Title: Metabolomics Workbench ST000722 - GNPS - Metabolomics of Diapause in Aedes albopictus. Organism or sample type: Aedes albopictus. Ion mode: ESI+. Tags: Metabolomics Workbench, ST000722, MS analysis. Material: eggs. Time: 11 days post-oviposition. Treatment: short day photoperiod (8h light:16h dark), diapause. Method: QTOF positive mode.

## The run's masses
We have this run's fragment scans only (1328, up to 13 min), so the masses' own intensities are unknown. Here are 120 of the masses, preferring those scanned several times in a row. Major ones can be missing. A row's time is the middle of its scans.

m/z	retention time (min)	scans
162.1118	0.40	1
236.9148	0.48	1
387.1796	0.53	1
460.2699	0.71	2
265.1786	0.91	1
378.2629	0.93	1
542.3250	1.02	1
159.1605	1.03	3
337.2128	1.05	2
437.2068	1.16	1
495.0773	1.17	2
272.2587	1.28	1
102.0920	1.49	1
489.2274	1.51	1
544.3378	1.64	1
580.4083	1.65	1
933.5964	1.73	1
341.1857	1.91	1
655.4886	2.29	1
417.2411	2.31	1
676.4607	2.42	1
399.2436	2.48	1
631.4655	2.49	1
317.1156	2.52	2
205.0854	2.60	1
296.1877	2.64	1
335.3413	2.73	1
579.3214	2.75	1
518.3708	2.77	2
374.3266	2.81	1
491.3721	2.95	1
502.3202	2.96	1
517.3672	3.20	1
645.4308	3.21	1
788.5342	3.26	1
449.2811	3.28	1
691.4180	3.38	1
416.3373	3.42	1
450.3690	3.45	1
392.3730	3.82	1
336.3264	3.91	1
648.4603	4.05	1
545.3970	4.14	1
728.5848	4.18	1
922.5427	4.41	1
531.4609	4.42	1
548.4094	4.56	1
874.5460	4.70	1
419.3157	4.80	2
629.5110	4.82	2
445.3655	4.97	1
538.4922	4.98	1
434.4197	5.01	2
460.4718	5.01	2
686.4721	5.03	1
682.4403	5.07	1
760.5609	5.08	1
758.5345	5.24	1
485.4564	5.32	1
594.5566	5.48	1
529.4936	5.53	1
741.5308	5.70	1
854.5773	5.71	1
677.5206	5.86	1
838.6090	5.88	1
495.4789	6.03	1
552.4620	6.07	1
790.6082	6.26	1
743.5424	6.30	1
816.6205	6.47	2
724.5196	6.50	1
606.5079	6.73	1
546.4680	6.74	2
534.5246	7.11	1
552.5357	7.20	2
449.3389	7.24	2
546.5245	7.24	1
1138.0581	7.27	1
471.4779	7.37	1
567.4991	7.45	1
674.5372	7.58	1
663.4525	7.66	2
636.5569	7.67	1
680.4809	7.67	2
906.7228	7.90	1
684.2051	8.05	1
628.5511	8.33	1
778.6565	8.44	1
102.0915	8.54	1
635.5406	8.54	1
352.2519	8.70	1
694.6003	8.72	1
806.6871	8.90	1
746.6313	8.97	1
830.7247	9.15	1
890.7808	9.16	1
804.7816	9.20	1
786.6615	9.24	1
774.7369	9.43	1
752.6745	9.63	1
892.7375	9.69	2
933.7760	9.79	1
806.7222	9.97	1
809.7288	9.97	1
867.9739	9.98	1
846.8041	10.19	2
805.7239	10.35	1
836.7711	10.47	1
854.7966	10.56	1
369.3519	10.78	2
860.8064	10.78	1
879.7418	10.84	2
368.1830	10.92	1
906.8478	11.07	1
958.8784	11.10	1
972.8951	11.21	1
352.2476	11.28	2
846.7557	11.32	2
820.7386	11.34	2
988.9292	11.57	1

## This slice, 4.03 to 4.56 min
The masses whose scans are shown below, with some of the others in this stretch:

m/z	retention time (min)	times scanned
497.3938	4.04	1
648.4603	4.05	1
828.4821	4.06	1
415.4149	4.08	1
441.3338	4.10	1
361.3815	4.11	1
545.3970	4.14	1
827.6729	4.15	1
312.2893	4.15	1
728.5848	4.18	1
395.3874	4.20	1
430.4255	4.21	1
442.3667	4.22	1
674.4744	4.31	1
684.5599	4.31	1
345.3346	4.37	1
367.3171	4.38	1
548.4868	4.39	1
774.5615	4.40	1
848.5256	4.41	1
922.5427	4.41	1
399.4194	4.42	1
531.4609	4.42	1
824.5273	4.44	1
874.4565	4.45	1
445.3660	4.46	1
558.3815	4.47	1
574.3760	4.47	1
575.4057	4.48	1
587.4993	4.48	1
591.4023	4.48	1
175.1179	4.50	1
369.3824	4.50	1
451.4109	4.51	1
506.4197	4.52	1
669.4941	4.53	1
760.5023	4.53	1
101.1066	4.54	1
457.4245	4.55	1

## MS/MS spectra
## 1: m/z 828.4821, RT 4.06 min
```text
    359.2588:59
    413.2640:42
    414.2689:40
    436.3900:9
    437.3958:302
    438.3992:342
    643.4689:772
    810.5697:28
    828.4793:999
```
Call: PS 40:10, C46H70NO10P, [M+H]+; phosphatidylserine by its class-specific fragments.
Peaks:
359.2588 C23H35O3+
413.2640 C19H42O7P+
437.3958 C28H53O3+
828.4793 precursor

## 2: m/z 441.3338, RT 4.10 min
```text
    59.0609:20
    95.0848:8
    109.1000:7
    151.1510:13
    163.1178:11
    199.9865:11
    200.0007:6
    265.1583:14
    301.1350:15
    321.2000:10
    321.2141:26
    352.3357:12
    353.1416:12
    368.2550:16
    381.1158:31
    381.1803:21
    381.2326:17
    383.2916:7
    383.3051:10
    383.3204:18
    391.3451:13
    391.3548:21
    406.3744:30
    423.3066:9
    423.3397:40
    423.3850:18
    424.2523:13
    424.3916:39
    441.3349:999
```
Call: Small ions: 95.0848 C7H11+, 59.0609 C2H7N2+. No formula scored well. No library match.

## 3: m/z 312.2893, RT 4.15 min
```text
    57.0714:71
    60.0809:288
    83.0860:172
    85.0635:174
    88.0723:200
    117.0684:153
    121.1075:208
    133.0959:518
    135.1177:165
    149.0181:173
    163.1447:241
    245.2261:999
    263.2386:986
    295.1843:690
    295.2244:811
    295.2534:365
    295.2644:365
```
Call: Ion formula C19H38NO2+; adduct and structure open.

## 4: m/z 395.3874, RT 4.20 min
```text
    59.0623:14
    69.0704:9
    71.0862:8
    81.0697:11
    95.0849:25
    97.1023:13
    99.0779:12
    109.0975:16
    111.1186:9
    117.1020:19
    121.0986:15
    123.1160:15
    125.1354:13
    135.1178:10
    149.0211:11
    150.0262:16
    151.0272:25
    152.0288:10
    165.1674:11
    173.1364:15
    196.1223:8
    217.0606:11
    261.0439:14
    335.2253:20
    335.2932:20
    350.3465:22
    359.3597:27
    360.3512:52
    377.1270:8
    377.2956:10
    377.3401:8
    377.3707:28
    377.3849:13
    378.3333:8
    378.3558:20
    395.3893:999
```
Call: Small ions: 123.1160 C9H15+, 117.1020 C5H13N2O+, 95.0849 C7H11+, 81.0697 C6H9+, 71.0862 C5H11+, 69.0704 C5H9+. No formula scored well. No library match.

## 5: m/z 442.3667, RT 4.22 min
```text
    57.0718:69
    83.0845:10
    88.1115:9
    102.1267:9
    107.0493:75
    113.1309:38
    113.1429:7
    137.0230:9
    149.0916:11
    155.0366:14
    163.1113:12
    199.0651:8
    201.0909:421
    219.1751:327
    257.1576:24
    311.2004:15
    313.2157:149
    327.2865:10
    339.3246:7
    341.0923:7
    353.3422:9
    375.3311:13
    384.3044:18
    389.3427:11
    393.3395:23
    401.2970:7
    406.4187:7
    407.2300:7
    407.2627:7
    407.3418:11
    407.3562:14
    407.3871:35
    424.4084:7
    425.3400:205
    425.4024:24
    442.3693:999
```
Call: Best ion formula, uncertain: C29H48NO2+. Estimated probability 0.66.
Peaks:
107.0493 C7H7O+
201.0909 C13H13O2+
219.1751 C15H23O+
313.2157 C21H29O2+
425.3400 C29H45O2+
442.3693 precursor

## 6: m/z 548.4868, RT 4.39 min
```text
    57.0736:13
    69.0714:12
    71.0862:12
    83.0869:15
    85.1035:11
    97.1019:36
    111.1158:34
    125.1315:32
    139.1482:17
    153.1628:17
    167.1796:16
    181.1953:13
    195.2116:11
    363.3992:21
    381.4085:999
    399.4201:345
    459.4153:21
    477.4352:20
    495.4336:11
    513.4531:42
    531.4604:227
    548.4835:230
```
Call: Losses from the precursor: NH3 to 531.4604. Tentative formulas, best first: C31H66NO6+, score 0.59. Top candidate: [M+NH4]+ of C31H62O6. Under C31H66NO6+: assigned product ions: 531.4604 C31H63O6+, 513.4531 C31H61O5+, 399.4201 C26H55O2+, 381.4085 C26H53O+. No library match.

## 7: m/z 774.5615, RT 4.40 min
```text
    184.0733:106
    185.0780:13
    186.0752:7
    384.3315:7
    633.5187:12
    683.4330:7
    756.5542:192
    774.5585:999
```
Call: Likely the lipid PC 34:2;O (C42H80NO9P, [M+H]+). Estimated probability 0.74.
Peaks:
184.0733 C5H15NO4P+
633.5187 C36H74O6P+
756.5542 C42H79NO8P+
774.5585 precursor

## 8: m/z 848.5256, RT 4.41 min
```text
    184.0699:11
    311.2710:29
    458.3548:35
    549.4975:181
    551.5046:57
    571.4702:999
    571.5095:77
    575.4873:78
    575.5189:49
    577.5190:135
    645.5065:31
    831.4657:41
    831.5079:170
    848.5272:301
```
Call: Fragments are those of a phosphatidylinositol. Mass fits PI 34:4, C43H75O13P, as [M+NH4]+.
Peaks:
549.4975 C32H70O4P+
571.4702 C37H63O4+
571.5095 C38H67O3+
575.4873 C33H67O7+
575.5189 C41H67O+
577.5190 C37H69O4+
848.5272 precursor

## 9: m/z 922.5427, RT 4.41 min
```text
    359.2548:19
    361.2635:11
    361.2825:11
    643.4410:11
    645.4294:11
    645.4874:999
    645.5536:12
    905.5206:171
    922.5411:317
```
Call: Lipid: PI 40:9 (C49H77O13P, [M+NH4]+).
Peaks:
905.5206 C49H78O13P+
922.5411 precursor

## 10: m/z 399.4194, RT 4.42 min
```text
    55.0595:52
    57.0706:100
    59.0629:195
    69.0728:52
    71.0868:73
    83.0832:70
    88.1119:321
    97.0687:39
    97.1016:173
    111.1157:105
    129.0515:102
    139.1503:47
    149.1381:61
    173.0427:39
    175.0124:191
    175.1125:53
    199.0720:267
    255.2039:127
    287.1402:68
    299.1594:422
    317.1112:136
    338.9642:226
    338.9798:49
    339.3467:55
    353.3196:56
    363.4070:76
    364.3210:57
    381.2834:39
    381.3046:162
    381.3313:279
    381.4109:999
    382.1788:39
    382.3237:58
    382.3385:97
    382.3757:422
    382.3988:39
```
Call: Small ions: 111.1157 C8H15+, 97.1016 C7H13+, 88.1119 C5H14N+, 57.0706 C4H9+. No formula scored well. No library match.

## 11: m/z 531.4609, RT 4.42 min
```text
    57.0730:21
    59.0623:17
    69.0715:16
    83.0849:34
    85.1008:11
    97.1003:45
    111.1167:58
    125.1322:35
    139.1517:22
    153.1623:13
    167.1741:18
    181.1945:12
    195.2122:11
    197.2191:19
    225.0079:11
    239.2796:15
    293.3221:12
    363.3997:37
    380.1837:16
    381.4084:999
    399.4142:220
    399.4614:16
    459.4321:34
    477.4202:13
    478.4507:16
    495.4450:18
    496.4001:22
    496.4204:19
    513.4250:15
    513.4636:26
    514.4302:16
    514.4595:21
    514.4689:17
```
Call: Tentative formulas, best first: C31H63O6+, score 0.62. Top candidate: [M+H]+ of C31H62O6. Under C31H63O6+: assigned product ions: 381.4084 C26H53O+, 111.1167 C8H15+, 97.1003 C7H13+. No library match.

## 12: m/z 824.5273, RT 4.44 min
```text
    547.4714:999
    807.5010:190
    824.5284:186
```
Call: C41H79NO13P+; most likely C41H75O13P as [M+NH4]+. No structure assigned. Estimated probability 1.00.
Peaks:
547.4714 C35H63O4+
807.5010 C41H76O13P+
824.5284 precursor

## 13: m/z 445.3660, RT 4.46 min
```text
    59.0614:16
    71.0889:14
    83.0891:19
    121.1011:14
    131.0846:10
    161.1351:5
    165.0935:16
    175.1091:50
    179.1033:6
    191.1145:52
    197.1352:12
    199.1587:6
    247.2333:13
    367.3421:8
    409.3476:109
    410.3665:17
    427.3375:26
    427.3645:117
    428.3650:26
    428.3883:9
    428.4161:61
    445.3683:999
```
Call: Small ions: 131.0846 C10H11+, 121.1011 C9H13+. No formula scored well. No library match.

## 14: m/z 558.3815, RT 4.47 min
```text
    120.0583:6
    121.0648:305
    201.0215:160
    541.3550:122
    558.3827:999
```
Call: Best ion formula, uncertain: C30H56NO6S+. Estimated probability 0.73.
Peaks:
121.0648 C8H9O+
201.0215 C8H9O4S+
541.3550 C30H53O6S+
558.3827 precursor

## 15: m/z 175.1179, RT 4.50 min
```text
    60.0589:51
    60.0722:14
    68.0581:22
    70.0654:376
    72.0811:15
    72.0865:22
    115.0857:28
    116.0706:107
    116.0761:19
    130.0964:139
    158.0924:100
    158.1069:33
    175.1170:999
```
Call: [M+H]+, C6H14N4O2, N=C(N)NCCCC(N)C(=O)O, Arginine [level 2].
Peaks:
70.0654 C4H8N+
72.0811 C4H10N+
115.0857 C5H11N2O+
116.0706 C5H10NO2+
130.0964 C5H12N3O+
158.0924 C6H12N3O2+
175.1170 precursor

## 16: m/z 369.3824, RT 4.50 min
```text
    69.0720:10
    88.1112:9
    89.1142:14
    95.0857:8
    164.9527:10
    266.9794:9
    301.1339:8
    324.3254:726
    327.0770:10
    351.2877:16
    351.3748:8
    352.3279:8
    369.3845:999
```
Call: Tentative formulas, best first: C23H49N2O+, score 0.71. Top candidate: [M+H]+ of C23H48N2O. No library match.

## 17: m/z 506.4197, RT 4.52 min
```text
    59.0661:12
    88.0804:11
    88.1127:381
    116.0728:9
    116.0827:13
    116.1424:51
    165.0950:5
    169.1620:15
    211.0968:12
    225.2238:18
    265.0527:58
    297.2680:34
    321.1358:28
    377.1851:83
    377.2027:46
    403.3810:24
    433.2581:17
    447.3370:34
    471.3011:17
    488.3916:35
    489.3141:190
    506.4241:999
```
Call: Small ions: 116.1424 C7H18N+, 88.1127 C5H14N+. No formula scored well. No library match.

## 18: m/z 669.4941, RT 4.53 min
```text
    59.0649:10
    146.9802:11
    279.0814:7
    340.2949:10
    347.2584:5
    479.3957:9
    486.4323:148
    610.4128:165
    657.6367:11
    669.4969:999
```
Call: Best ion formula, uncertain: C35H71N2NaO6P+.

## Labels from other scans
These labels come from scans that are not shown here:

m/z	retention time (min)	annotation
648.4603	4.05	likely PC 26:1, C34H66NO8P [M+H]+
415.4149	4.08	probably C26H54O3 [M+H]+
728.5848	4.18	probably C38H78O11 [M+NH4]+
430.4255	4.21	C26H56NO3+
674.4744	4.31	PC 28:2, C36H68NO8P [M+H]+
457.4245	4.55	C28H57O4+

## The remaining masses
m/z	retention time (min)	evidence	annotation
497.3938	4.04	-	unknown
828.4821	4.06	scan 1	PS 40:10, C46H70NO10P [M+H]+
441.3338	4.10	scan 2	unknown
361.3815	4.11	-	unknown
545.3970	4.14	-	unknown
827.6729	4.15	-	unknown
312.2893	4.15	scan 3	probably C19H38NO2+
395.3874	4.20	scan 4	unknown
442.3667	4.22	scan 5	tentatively C29H48NO2+
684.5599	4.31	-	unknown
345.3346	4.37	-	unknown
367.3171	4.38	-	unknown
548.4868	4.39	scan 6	unknown
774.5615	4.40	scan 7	likely PC 34:2;O, C42H80NO9P [M+H]+
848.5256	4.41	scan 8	PI 34:4, C43H75O13P [M+NH4]+
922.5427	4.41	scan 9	PI 40:9, C49H77O13P [M+NH4]+
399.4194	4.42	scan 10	unknown
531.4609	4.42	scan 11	unknown
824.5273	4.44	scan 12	probably C41H75O13P [M+NH4]+
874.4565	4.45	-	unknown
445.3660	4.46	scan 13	unknown
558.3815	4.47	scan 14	tentatively C30H56NO6S+
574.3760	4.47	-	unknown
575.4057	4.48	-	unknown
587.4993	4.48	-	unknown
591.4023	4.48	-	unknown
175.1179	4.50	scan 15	putatively Arginine, C6H14N4O2 [M+H]+
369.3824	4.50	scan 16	unknown
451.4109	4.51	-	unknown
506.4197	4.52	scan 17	unknown
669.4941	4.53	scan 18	tentatively C35H71N2NaO6P+
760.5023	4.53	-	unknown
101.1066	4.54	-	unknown